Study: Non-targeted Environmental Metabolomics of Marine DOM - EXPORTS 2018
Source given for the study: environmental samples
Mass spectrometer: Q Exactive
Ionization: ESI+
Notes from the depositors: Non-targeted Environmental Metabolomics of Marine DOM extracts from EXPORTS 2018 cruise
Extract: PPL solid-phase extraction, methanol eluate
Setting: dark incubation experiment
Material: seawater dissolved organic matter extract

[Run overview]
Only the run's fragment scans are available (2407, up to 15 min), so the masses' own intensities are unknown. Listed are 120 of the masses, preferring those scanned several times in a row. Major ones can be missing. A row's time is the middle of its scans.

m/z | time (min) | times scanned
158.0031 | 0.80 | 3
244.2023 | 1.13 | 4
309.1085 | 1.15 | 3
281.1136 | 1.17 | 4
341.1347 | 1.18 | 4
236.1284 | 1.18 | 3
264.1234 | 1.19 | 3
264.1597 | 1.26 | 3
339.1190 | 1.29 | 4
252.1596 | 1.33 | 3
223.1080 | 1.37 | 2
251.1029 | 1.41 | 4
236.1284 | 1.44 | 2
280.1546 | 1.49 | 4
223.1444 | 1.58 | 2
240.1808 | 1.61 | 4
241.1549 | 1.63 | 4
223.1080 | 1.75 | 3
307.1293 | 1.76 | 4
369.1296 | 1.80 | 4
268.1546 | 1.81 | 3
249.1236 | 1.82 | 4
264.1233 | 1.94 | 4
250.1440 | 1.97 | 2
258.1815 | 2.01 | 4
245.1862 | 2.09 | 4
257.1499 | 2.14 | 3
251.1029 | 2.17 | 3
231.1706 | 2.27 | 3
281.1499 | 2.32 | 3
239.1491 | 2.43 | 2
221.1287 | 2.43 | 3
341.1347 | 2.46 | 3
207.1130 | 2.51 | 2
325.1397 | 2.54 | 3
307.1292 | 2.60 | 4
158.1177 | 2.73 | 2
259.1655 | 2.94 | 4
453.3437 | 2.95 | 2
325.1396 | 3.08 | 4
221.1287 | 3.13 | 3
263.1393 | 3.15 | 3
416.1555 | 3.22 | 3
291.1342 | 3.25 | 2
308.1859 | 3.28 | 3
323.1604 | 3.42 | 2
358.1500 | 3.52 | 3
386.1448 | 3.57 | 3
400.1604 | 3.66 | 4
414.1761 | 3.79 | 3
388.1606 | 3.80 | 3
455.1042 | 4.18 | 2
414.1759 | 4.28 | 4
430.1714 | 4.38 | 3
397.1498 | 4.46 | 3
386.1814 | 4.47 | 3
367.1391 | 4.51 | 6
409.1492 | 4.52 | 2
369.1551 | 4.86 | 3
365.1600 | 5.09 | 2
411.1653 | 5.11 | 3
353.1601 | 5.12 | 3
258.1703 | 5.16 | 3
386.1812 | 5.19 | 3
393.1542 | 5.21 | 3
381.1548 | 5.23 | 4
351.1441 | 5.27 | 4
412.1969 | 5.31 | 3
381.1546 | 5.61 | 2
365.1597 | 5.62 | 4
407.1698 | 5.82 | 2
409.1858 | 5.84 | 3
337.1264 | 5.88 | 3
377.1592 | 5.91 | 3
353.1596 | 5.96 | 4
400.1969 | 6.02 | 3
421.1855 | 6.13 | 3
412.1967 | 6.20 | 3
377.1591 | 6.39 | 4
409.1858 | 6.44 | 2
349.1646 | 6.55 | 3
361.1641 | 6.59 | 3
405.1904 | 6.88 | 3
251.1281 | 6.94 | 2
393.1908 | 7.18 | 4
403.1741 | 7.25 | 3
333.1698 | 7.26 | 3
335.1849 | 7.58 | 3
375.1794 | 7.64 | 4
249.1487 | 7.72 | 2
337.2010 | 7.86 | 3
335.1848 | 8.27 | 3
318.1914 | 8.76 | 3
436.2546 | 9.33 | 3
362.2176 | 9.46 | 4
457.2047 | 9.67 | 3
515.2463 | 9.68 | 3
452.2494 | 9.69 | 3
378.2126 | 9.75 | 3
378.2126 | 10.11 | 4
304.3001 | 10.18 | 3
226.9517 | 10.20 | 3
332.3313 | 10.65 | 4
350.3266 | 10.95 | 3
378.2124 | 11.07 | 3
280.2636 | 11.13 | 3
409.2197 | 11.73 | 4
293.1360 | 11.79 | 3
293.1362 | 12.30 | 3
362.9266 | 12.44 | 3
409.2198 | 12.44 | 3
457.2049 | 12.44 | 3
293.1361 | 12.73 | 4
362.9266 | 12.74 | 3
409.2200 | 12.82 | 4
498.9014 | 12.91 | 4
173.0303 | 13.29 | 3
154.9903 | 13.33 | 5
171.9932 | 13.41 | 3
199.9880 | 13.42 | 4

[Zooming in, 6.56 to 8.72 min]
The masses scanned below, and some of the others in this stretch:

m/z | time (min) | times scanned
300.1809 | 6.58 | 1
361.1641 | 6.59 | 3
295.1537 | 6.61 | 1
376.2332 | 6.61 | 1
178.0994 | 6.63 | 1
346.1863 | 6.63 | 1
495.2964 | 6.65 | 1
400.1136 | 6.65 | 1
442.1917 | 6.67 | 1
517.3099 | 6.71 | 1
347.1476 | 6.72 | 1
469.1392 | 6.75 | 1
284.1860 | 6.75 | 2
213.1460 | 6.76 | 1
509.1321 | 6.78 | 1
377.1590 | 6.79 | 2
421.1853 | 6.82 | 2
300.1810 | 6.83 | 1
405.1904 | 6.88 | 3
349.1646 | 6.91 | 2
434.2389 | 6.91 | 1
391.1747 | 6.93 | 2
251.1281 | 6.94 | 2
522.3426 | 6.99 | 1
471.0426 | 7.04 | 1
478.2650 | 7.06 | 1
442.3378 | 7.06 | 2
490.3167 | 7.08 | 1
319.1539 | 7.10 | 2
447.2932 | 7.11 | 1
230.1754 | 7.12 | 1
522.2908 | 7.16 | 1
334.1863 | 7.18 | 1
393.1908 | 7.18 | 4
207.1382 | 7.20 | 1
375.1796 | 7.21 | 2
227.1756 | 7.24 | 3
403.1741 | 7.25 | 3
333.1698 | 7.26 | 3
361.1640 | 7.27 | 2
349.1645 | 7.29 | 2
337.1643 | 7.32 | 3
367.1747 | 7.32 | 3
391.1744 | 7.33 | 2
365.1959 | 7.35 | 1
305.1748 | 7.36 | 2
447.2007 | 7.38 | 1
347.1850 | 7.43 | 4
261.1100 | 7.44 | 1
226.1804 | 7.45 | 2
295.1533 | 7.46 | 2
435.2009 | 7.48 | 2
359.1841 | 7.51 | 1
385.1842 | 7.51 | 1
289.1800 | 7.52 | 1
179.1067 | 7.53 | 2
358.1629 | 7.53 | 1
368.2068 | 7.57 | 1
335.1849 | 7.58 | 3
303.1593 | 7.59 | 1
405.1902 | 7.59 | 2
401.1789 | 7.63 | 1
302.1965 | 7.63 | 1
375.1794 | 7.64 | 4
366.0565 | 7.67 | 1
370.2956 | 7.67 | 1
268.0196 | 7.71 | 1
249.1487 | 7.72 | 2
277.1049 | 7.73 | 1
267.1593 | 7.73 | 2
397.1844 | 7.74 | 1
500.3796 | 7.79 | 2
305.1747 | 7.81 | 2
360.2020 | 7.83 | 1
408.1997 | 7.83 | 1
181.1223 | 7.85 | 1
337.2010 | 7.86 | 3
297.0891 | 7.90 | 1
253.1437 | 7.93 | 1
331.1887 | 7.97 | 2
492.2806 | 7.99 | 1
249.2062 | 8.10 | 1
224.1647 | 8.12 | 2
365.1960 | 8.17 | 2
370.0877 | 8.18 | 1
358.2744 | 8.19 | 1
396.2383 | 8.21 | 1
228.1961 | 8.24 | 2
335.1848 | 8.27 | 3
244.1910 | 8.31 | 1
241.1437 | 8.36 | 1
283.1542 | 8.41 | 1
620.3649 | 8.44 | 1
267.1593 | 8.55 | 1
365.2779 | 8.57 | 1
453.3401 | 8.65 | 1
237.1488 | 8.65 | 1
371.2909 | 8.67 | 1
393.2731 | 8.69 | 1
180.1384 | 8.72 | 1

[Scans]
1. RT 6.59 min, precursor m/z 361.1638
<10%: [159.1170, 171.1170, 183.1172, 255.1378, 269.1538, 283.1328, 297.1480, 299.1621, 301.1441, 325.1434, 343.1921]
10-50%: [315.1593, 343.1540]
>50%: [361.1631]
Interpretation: C20H25O6+; most likely C20H24O6 as [M+H]+. No structure assigned. (p = 0.86).
Peak formulas, by exact mass:
  m/z 159.1170 C12H15+
  m/z 171.1170 C13H15+ (C7H10O6 lost)
  m/z 183.1172 C14H15+ (C6H10O6 lost)
  m/z 255.1378 C17H19O2+ (C3H6O4 lost)
  m/z 269.1538 C18H21O2+ (C2H4O4 lost)
  m/z 283.1328 C18H19O3+ (C2H6O3 lost)
  m/z 297.1480 C19H21O3+ (CH2O2 + H2O lost)
  m/z 301.1441 C18H21O4+ (C2H4O2 lost)
  m/z 315.1593 C19H23O4+ (CH2O2 lost)
  m/z 325.1434 C20H21O4+ (2 H2O lost)
  m/z 343.1540 C20H23O5+ (H2O lost)
  m/z 361.1631 precursor

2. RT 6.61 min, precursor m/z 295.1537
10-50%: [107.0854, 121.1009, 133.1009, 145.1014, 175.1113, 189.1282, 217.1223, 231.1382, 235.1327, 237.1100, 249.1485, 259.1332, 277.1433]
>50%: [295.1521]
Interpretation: Neutral losses: H2O to 277.1433, 2 H2O to 259.1332, CH2O2 to 249.1485, CH2O2 + H2O to 231.1382. Fragments with one fitting formula: 145.1014 C11H13+, 133.1009 C10H13+, 121.1009 C9H13+, 107.0854 C8H11+. No confident formula. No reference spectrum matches.

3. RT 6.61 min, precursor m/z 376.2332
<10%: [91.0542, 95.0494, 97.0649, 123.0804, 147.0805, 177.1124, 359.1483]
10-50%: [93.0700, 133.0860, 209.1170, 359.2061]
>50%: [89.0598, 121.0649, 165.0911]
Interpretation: [M+NH4]+ of C18H30O7, probably OCCOCCOCCOCCOCCOCCOc1ccccc1. (p = 0.76).
Ranked candidates for C18H30O7 [M+NH4]+:
  OCCOCCOCCOCCOCCOCCOc1ccccc1: 0.76
  other: 0.24
Peak formulas, by exact mass:
  m/z 89.0598 C4H9O2+
  m/z 91.0542 C7H7+
  m/z 93.0700 C7H9+
  m/z 95.0494 C6H7O+
  m/z 97.0649 C6H9O+
  m/z 121.0649 C8H9O+
  m/z 133.0860 C6H13O3+
  m/z 147.0805 C10H11O+
  m/z 165.0911 C10H13O2+
  m/z 177.1124 C8H17O4+ (C10H17NO3 lost)
  m/z 359.2061 C18H31O7+ (NH3 lost)

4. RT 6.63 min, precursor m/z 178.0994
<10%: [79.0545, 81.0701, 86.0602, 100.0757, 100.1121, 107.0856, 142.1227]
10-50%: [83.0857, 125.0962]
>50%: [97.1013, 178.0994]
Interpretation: [M+H]+ of C8H16ClNO; best candidate, uncertain: 8-chlorooctanamide, NC(=O)CCCCCCCCl. (p = 0.64).
Ranked candidates for C8H16ClNO [M+H]+:
  8-chlorooctanamide, NC(=O)CCCCCCCCl: 0.64
  other: 0.36
Peak formulas, by exact mass:
  m/z 79.0545 C6H7+
  m/z 81.0701 C6H9+
  m/z 83.0857 C6H11+ (C2H6ClNO lost)
  m/z 86.0602 C4H8NO+ (C4H9Cl lost)
  m/z 97.1013 C7H13+ (CH4ClNO lost)
  m/z 100.0757 C5H10NO+ (C3H7Cl lost)
  m/z 100.1121 C6H14N+ (C2H3ClO lost)
  m/z 142.1227 C8H16NO+ (HCl lost)
  m/z 178.0994 precursor

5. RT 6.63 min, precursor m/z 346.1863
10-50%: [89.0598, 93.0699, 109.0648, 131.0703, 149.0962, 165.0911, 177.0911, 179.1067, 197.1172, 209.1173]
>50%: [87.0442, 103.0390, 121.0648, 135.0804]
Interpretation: Tentatively O=C(O)COCCOCCOCCOCCOc1ccccc1 or a related isomer (C16H24O7, [M+NH4]+). (p = 0.50).
Ranked candidates for C16H24O7 [M+NH4]+:
  O=C(O)COCCOCCOCCOCCOc1ccccc1: 0.22
  other: 0.78
Peak formulas, by exact mass:
  m/z 87.0442 C4H7O2+
  m/z 89.0598 C4H9O2+
  m/z 93.0699 C7H9+
  m/z 103.0390 C4H7O3+
  m/z 109.0648 C7H9O+
  m/z 121.0648 C8H9O+
  m/z 131.0703 C6H11O3+
  m/z 135.0804 C9H11O+
  m/z 149.0962 C10H13O+ (C6H15NO6 lost)
  m/z 165.0911 C10H13O2+ (C6H15NO5 lost)
  m/z 177.0911 C11H13O2+
  m/z 179.1067 C11H15O2+ (C5H13NO5 lost)
  m/z 197.1172 C11H17O3+ (C5H11NO4 lost)
  m/z 209.1173 C12H17O3+ (C4H11NO4 lost)

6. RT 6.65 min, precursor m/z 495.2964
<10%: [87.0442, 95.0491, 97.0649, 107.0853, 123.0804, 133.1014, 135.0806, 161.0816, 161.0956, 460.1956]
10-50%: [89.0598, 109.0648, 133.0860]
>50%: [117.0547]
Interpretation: Best ion formula, uncertain: C28H39N4O4+. The call may need more than this one scan. (p = 0.62).
Peak formulas, by exact mass:
  m/z 87.0442 C4H7O2+
  m/z 95.0491 C6H7O+
  m/z 97.0649 C6H9O+
  m/z 107.0853 C8H11+
  m/z 109.0648 C7H9O+
  m/z 117.0547 C5H9O3+
  m/z 133.1014 C10H13+
  m/z 135.0806 C9H11O+
  m/z 161.0956 C11H13O+

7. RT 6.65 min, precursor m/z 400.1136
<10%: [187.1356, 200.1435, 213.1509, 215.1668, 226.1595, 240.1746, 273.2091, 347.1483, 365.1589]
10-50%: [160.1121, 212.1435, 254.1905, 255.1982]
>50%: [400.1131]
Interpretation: Fragments with one fitting formula: 160.1121 C11H14N+. No confident formula. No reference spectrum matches.

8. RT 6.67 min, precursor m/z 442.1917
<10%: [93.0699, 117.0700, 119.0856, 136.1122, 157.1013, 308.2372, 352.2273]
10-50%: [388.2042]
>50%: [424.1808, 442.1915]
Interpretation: Neutral losses: H2O to 424.1808. Fragments with one fitting formula: 157.1013 C12H13+, 136.1122 C9H14N+. No confident formula. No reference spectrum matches.

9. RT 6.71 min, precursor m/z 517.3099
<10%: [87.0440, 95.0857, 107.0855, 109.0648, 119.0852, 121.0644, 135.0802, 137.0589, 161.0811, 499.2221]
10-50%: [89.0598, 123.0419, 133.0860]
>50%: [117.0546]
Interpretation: Fragments with one fitting formula: 161.0811 C7H13O4+, 135.0802 C9H11O+, 133.0860 C6H13O3+, 121.0644 C8H9O+, 119.0852 C9H11+, 117.0546 C5H9O3+, 109.0648 C7H9O+, 107.0855 C8H11+, 95.0857 C7H11+, 89.0598 C4H9O2+, 87.0440 C4H7O2+. Commonly read as 133.0860 (polyethylene glycol unit), 89.0598 (polyethylene glycol unit), though other structures fit. No confident formula. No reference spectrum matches.

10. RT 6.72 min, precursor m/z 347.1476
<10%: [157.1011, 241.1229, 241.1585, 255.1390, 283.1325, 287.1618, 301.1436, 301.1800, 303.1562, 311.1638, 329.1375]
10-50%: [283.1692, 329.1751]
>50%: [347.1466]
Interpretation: Neutral losses: H2O to 329.1375, CH2O2 + H2O to 283.1325. Fragments with one fitting formula: 157.1011 C12H13+. No confident formula. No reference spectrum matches.

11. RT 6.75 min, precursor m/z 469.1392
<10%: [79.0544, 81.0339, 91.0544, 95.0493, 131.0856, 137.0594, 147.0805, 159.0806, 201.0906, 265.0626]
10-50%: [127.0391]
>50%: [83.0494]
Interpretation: Fragments with one fitting formula: 127.0391 C6H7O3+, 83.0494 C5H7O+, 79.0544 C6H7+. Formula candidates: C27H21N2O6+, score 0.39; C23H27NaO7P+, score 0.10. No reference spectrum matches.

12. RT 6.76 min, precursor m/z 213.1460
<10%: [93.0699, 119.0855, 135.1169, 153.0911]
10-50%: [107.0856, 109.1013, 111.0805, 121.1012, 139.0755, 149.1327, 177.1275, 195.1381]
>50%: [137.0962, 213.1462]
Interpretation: Best ion formula, uncertain: C10H22NaO3+. This ion alone may not settle the call.

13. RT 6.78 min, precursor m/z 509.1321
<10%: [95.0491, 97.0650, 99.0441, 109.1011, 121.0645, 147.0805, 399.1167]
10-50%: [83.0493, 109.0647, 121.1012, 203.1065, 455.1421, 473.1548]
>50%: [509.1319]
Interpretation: Neutral losses: HCl to 473.1548. Fragments with one fitting formula: 121.1012 C9H13+, 121.0645 C8H9O+, 109.1011 C8H13+, 109.0647 C7H9O+, 99.0441 C5H7O2+, 97.0650 C6H9O+, 95.0491 C6H7O+, 83.0493 C5H7O+. No confident formula. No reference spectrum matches.

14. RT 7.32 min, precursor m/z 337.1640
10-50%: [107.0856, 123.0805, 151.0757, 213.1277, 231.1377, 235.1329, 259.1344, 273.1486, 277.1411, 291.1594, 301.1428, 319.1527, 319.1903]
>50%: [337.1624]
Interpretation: Neutral losses: H2O to 319.1527, 2 H2O to 301.1428, CH2O2 to 291.1594, CH2O2 + H2O to 273.1486. Fragments with one fitting formula: 151.0757 C9H11O2+, 107.0856 C8H11+. No confident formula. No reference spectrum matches.

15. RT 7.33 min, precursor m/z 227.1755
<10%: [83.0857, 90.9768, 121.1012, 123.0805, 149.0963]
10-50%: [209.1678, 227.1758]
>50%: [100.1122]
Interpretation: C12H23N2O2+; most likely C12H22N2O2 as [M+H]+. No structure assigned. (p = 0.81).
Ranked candidates for C12H22N2O2 [M+H]+:
  1,8-diazacyclotetradecane-2,7-dione, O=C1CCCCC(=O)NCCCCCCN1: 0.47
  other: 0.53
Peak formulas, by exact mass:
  m/z 83.0857 C6H11+ (C6H12N2O2 lost)
  m/z 100.1122 C6H14N+ (C6H9NO2 lost)
  m/z 121.1012 C9H13+ (C3H10N2O2 lost)
  m/z 149.0963 C10H13O+
  m/z 227.1758 precursor

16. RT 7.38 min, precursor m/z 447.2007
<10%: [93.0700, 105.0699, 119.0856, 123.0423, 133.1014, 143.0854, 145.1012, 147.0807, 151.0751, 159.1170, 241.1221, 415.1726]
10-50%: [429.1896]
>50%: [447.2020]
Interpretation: Best ion formula, uncertain: C24H31O8+. This scan alone may not settle the call. (p = 0.59).
Peak formulas, by exact mass:
  m/z 93.0700 C7H9+
  m/z 105.0699 C8H9+
  m/z 119.0856 C9H11+
  m/z 133.1014 C10H13+
  m/z 143.0854 C11H11+
  m/z 145.1012 C11H13+
  m/z 147.0807 C10H11O+
  m/z 151.0751 C9H11O2+
  m/z 159.1170 C12H15+
  m/z 241.1221 C16H17O2+
  m/z 447.2020 precursor

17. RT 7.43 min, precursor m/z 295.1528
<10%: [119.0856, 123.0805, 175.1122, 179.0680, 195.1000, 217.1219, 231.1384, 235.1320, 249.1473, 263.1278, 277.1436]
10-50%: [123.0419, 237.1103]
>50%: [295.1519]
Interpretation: Best ion formula, uncertain: C14H24NaO5+. This scan alone may not settle the call. (p = 0.59).
Peak formulas, by exact mass:
  m/z 119.0856 C9H11+
  m/z 123.0419 C5H8NaO2+ (C9H16O3 lost)
  m/z 175.1122 C12H15O+
  m/z 179.0680 C8H12NaO3+ (C6H12O2 lost)
  m/z 195.1000 C9H16NaO3+ (C5H8O2 lost)
  m/z 217.1219 C14H17O2+
  m/z 237.1103 C11H18NaO4+ (C3H6O lost)
  m/z 295.1519 precursor

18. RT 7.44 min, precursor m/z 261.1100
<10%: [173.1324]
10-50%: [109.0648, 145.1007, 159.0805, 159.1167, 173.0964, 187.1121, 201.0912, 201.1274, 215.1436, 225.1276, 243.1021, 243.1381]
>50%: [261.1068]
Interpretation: Fragments with one fitting formula: 159.1167 C12H15+, 109.0648 C7H9O+. No confident formula. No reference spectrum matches.

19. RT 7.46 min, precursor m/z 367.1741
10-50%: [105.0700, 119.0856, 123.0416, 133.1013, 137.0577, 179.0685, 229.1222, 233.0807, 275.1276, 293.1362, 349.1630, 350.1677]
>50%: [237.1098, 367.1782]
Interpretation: Neutral losses: H2O to 349.1630. Fragments with one fitting formula: 133.1013 C10H13+, 119.0856 C9H11+, 105.0700 C8H9+. Formula candidates: C17H28NaO7+, score 0.09. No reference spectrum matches.

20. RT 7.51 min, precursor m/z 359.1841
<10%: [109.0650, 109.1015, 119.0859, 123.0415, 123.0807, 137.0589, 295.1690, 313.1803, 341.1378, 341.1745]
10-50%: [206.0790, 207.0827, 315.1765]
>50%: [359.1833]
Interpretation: Composition C19H28NaO5+; not identified further. This ion alone may not settle the call. (p = 0.96).
Peak formulas, by exact mass:
  m/z 109.0650 C7H9O+
  m/z 109.1015 C8H13+
  m/z 119.0859 C9H11+
  m/z 123.0415 C5H8NaO2+
  m/z 137.0589 C8H9O2+
  m/z 359.1833 precursor

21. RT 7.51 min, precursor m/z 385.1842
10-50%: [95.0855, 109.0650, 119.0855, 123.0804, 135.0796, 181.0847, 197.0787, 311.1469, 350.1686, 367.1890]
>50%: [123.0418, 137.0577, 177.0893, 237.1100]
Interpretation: Best ion formula, uncertain: C17H30NaO8+. This ion alone may not settle the call. (p = 0.72).
Peak formulas, by exact mass:
  m/z 95.0855 C7H11+
  m/z 109.0650 C7H9O+
  m/z 119.0855 C9H11+
  m/z 123.0418 C5H8NaO2+
  m/z 135.0796 C9H11O+
  m/z 137.0577 C6H10NaO2+
  m/z 177.0893 C9H14NaO2+
  m/z 197.0787 C8H14NaO4+ (C9H16O4 lost)
  m/z 237.1100 C11H18NaO4+ (C6H12O4 lost)
  m/z 311.1469 C14H24NaO6+ (C3H6O2 lost)

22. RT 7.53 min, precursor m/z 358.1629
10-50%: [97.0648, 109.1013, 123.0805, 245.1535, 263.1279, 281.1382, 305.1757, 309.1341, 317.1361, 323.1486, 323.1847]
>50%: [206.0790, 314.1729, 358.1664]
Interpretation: Neutral losses: CO2 to 314.1729. Fragments with one fitting formula: 109.1013 C8H13+, 97.0648 C6H9O+. No confident formula. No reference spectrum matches.

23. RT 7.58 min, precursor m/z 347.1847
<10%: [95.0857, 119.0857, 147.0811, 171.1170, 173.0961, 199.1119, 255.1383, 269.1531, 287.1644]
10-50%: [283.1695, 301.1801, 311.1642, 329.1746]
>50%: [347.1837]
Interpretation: Best ion formula, uncertain: C20H27O5+. (p = 0.87).
Peak formulas, by exact mass:
  m/z 95.0857 C7H11+
  m/z 119.0857 C9H11+
  m/z 147.0811 C10H11O+
  m/z 171.1170 C13H15+ (C7H12O5 lost)
  m/z 173.0961 C12H13O+ (C8H14O4 lost)
  m/z 199.1119 C14H15O+ (C6H12O4 lost)
  m/z 255.1383 C17H19O2+ (C3H8O3 lost)
  m/z 269.1531 C18H21O2+ (C2H6O3 lost)
  m/z 283.1695 C19H23O2+ (CH2O2 + H2O lost)
  m/z 287.1644 C18H23O3+ (C2H4O2 lost)
  m/z 301.1801 C19H25O3+ (CH2O2 lost)
  m/z 311.1642 C20H23O3+ (2 H2O lost)
  m/z 329.1746 C20H25O4+ (H2O lost)
  m/z 347.1837 precursor

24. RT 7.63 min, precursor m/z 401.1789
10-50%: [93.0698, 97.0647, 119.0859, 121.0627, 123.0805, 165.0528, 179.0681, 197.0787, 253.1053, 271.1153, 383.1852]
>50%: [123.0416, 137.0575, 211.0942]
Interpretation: C17H30NaO9+; most likely C17H30O9 as [M+Na]+. No structure assigned. This scan alone may not settle the call. (p = 0.78).
Peak formulas, by exact mass:
  m/z 93.0698 C7H9+
  m/z 97.0647 C6H9O+
  m/z 119.0859 C9H11+
  m/z 121.0627 C6H10NaO+
  m/z 123.0416 C5H8NaO2+
  m/z 137.0575 C6H10NaO2+
  m/z 165.0528 C7H10NaO3+
  m/z 179.0681 C8H12NaO3+
  m/z 197.0787 C8H14NaO4+
  m/z 211.0942 C9H16NaO4+ (C8H14O5 lost)
  m/z 253.1053 C11H18NaO5+ (C6H12O4 lost)
  m/z 271.1153 C11H20NaO6+ (C6H10O3 lost)

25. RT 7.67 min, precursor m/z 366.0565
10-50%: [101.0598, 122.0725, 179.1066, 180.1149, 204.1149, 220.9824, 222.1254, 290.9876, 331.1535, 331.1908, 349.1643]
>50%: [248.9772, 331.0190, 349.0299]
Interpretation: Neutral losses: NH3 to 349.0299, H2O + NH3 to 331.0190. Fragments with one fitting formula: 101.0598 C5H9O2+. Formula candidates: C17H17ClNO4S+, score 0.36; C10H18NNaO10P+, score 0.28. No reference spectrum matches.

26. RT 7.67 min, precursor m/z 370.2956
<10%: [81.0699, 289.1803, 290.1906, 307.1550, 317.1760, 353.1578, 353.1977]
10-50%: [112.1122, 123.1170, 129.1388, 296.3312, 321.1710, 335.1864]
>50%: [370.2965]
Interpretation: Composition C21H40NO4+; not identified further. This scan alone may not settle the call.

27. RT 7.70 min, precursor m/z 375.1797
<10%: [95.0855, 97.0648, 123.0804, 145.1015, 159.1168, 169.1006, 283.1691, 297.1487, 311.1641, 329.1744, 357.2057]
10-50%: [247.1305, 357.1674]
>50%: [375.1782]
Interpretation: Neutral losses: CH2O2 to 329.1744, CH2O2 + H2O to 311.1641. Fragments with one fitting formula: 159.1168 C12H15+, 145.1015 C11H13+, 97.0648 C6H9O+, 95.0855 C7H11+. No confident formula. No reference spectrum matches.

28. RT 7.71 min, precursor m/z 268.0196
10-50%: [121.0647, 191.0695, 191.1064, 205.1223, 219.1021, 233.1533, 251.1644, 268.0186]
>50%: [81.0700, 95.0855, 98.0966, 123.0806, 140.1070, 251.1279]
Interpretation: No confident formula. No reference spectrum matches.

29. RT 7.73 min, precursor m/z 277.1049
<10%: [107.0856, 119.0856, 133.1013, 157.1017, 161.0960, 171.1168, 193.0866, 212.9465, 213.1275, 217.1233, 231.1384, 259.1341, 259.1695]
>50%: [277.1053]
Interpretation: Best ion formula, uncertain: C13H18NaO5+. (p = 0.75).
Peak formulas, by exact mass:
  m/z 107.0856 C8H11+ (C5H7NaO5 lost)
  m/z 119.0856 C9H11+ (C4H7NaO5 lost)
  m/z 133.1013 C10H13+ (C3H5NaO5 lost)
  m/z 157.1017 C12H13+
  m/z 161.0960 C11H13O+ (C2H5NaO4 lost)
  m/z 193.0866 C11H13O3+ (C2H5NaO2 lost)
  m/z 277.1053 precursor

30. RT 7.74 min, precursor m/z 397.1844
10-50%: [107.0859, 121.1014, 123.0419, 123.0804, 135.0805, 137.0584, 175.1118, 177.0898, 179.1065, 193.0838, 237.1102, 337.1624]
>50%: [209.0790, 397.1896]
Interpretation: Neutral losses: C2H4O2 to 337.1624. Fragments with one fitting formula: 135.0805 C9H11O+, 121.1014 C9H13+, 107.0859 C8H11+. Formula candidates: C18H30NaO8+, score 0.11. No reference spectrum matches.

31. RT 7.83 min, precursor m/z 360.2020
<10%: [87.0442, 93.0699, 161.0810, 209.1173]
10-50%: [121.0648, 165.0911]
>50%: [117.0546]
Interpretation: [M+NH4]+ of C17H26O7, probably COC(=O)COCCOCCOCCOCCOc1ccccc1. (p = 0.72). Likely class: Phenol ethers.
Ranked candidates for C17H26O7 [M+NH4]+:
  COC(=O)COCCOCCOCCOCCOc1ccccc1: 0.72
  other: 0.28
Peak formulas, by exact mass:
  m/z 87.0442 C4H7O2+
  m/z 93.0699 C7H9+
  m/z 117.0546 C5H9O3+
  m/z 121.0648 C8H9O+
  m/z 161.0810 C7H13O4+ (C10H17NO3 lost)
  m/z 165.0911 C10H13O2+ (C7H17NO5 lost)
  m/z 209.1173 C12H17O3+ (C5H13NO4 lost)

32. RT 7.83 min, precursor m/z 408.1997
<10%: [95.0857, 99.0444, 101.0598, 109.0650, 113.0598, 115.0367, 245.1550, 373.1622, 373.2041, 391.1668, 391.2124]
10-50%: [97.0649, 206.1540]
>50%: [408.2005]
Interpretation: C19H31NNaO7+; most likely C19H31NO7 as [M+Na]+. No structure assigned. This ion alone may not settle the call. (p = 0.83).
Peak formulas, by exact mass:
  m/z 95.0857 C7H11+
  m/z 97.0649 C6H9O+
  m/z 99.0444 C5H7O2+
  m/z 101.0598 C5H9O2+
  m/z 109.0650 C7H9O+
  m/z 113.0598 C6H9O2+
  m/z 115.0367 C3H8NaO3+
  m/z 206.1540 C13H20NO+
  m/z 408.2005 precursor

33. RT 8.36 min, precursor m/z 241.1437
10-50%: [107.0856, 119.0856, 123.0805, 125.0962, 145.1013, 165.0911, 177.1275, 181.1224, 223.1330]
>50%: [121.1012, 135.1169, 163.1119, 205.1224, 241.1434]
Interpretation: Level 3: related to the [M+H]+ ion of 12-hydroxyjasmonic acid, O=C(O)CC1CCC(=O)C1CC=CCCO, with +CH2 (+14.0157 Da). That gives C13H20O4 ([M+H]+). Treat the relationship as a lead only.
Peak formulas, by exact mass:
  m/z 107.0856 C8H11+ (C5H10O4 lost)
  m/z 119.0856 C9H11+ (C4H10O4 lost)
  m/z 121.1012 C9H13+ (C4H8O4 lost)
  m/z 135.1169 C10H15+ (C3H6O4 lost)
  m/z 145.1013 C11H13+
  m/z 163.1119 C11H15O+ (C2H6O3 lost)
  m/z 165.0911 C10H13O2+ (C3H8O2 lost)
  m/z 177.1275 C12H17O+ (CH2O2 + H2O lost)
  m/z 181.1224 C11H17O2+ (C2H4O2 lost)
  m/z 205.1224 C13H17O2+ (2 H2O lost)
  m/z 223.1330 C13H19O3+ (H2O lost)
  m/z 241.1434 precursor

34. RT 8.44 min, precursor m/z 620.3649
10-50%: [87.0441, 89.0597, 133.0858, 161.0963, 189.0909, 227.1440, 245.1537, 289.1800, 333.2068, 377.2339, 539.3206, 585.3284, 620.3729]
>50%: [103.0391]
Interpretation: C30H54NO12+; most likely C30H50O12 as [M+NH4]+. No structure assigned. (p = 0.96).
Peak formulas, by exact mass:
  m/z 87.0441 C4H7O2+
  m/z 89.0597 C4H9O2+
  m/z 103.0391 C4H7O3+
  m/z 133.0858 C6H13O3+
  m/z 161.0963 C11H13O+
  m/z 189.0909 C12H13O2+
  m/z 227.1440 C16H19O+
  m/z 245.1537 C16H21O2+
  m/z 289.1800 C18H25O3+
  m/z 333.2068 C20H29O4+
  m/z 539.3206 C29H47O9+
  m/z 585.3284 C30H49O11+ (H2O + NH3 lost)

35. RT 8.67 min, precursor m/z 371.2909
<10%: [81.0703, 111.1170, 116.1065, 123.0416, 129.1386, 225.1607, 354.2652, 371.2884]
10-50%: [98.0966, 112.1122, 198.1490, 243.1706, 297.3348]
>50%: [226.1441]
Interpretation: Composition C20H39N2O4+; not identified further. (p = 0.96).
Peak formulas, by exact mass:
  m/z 81.0703 C6H9+
  m/z 98.0966 C6H12N+
  m/z 111.1170 C8H15+
  m/z 112.1122 C7H14N+
  m/z 116.1065 C6H14NO+
  m/z 129.1386 C7H17N2+
  m/z 198.1490 C11H20NO2+ (C9H19NO2 lost)
  m/z 225.1607 C12H21N2O2+ (C8H18O2 lost)
  m/z 226.1441 C12H20NO3+ (C8H19NO lost)
  m/z 243.1706 C12H23N2O3+ (C8H16O lost)
  m/z 354.2652 C20H36NO4+ (NH3 lost)
  m/z 371.2884 precursor

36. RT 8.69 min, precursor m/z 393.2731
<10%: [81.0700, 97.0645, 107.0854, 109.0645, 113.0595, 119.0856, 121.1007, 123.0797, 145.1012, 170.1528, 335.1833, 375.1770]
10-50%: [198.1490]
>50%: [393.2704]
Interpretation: Composition C20H38N2NaO4+; not identified further. This ion alone may not settle the call. (p = 0.94).
Peak formulas, by exact mass:
  m/z 81.0700 C6H9+
  m/z 97.0645 C6H9O+
  m/z 107.0854 C8H11+
  m/z 109.0645 C7H9O+
  m/z 113.0595 C6H9O2+
  m/z 119.0856 C9H11+
  m/z 121.1007 C9H13+
  m/z 145.1012 C11H13+
  m/z 198.1490 C11H20NO2+ (C9H18NNaO2 lost)
  m/z 393.2704 precursor

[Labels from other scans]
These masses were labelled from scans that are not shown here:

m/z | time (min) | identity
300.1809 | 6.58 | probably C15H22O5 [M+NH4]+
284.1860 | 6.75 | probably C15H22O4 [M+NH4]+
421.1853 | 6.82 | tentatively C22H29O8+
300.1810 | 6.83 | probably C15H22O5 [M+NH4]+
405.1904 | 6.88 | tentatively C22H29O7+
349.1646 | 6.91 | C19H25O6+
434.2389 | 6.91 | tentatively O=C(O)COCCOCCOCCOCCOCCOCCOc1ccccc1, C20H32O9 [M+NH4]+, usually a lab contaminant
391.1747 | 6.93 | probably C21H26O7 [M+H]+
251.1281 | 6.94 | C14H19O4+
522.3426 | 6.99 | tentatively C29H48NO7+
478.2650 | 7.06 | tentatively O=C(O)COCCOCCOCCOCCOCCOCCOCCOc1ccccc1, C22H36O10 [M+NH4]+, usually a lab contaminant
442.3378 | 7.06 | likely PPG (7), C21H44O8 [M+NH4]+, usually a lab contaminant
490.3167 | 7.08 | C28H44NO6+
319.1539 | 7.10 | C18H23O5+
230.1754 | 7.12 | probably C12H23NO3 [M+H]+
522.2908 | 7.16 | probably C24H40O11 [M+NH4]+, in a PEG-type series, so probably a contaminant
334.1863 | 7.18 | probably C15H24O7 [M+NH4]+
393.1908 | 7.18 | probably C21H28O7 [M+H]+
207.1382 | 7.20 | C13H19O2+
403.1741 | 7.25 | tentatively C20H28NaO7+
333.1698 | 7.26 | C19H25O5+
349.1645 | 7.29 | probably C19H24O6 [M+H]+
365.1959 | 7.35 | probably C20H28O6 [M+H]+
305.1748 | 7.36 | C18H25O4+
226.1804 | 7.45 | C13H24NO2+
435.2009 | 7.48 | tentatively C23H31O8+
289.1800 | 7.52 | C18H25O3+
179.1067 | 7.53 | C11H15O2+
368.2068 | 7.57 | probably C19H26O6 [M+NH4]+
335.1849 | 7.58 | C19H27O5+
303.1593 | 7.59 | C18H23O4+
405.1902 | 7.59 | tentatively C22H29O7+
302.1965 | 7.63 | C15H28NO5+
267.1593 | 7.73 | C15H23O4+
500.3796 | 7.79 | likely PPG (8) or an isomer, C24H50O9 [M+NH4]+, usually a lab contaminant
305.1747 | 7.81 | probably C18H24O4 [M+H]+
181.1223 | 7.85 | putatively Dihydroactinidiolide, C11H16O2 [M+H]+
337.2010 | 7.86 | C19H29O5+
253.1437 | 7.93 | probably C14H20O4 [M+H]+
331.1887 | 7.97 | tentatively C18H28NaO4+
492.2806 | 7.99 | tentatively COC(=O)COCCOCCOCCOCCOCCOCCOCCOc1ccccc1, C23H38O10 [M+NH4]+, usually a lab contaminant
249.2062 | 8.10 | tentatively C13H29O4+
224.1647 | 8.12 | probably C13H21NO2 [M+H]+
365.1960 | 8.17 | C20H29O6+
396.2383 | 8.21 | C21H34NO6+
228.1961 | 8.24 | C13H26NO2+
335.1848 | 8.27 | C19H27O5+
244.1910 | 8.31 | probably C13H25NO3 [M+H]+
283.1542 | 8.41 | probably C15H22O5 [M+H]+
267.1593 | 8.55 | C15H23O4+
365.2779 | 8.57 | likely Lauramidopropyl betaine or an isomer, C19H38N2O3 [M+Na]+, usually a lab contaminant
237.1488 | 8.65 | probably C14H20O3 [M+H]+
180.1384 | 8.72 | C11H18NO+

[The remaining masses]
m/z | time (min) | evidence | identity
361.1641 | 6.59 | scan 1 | probably C20H24O6 [M+H]+
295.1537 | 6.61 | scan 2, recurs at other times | unknown (perhaps background, or a peak's tail)
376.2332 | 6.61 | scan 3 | likely OCCOCCOCCOCCOCCOCCOc1ccccc1, C18H30O7 [M+NH4]+, usually a lab contaminant
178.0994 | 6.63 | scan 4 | tentatively 8-chlorooctanamide, C8H16ClNO [M+H]+
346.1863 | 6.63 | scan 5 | tentatively O=C(O)COCCOCCOCCOCCOc1ccccc1 or an isomer, C16H24O7 [M+NH4]+, usually a lab contaminant
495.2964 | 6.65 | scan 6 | tentatively C28H39N4O4+
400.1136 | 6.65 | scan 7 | unknown
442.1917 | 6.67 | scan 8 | unknown
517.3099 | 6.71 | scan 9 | unknown
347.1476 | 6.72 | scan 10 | unknown
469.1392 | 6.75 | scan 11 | unknown
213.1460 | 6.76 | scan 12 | tentatively C10H22NaO3+
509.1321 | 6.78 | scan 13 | unknown
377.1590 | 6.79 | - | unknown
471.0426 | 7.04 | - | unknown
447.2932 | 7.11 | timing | probably [M+Na]+ of the molecule that gives 442.3378 (likely PPG (7)), usually a lab contaminant
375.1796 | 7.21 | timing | probably [M+H-H2O]+ of the molecule that gives 393.1908 (C21H28O7)
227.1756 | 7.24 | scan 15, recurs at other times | probably C12H22N2O2 [M+H]+ (perhaps background, or a peak's tail)
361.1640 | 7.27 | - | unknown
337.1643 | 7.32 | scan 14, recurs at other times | unknown (perhaps background, or a peak's tail)
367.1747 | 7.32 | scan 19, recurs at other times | unknown (perhaps background, or a peak's tail)
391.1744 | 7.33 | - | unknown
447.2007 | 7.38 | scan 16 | tentatively C24H31O8+
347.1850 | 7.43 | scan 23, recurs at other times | tentatively C20H27O5+ (perhaps background, or a peak's tail)
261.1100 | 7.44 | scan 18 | unknown
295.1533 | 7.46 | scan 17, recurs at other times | tentatively C14H24NaO5+ (perhaps background, or a peak's tail)
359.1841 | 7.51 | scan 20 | probably C19H28NaO5+
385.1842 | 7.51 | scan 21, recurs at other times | tentatively C17H30NaO8+ (perhaps background, or a peak's tail)
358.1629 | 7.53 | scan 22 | unknown
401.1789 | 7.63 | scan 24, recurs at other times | probably C17H30O9 [M+Na]+ (perhaps background, or a peak's tail)
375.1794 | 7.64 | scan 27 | unknown
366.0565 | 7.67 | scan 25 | unknown
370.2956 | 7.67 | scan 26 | probably C21H40NO4+
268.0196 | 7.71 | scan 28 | unknown
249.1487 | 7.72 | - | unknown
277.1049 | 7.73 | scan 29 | tentatively C13H18NaO5+
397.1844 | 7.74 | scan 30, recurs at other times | unknown (perhaps background, or a peak's tail)
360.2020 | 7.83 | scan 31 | likely COC(=O)COCCOCCOCCOCCOc1ccccc1, C17H26O7 [M+NH4]+, usually a lab contaminant
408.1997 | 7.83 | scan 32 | probably C19H31NO7 [M+Na]+
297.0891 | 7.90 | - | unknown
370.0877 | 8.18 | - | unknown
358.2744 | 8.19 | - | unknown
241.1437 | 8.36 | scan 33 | probably C13H20O4 [M+H]+
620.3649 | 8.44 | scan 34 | probably C30H50O12 [M+NH4]+
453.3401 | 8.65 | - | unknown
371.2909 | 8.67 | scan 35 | C20H39N2O4+
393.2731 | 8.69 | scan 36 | probably C20H38N2NaO4+

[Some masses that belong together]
- At 7.06 min, 2 masses probably come from one molecule, likely PPG (7) (C21H44O8), usually a lab contaminant: 442.3378 [M+NH4]+ and 447.2932 [M+Na]+.
- At 7.18 min, 2 masses probably come from one molecule, C21H28O7: 393.1908 [M+H]+ and 375.1796 [M+H-H2O]+.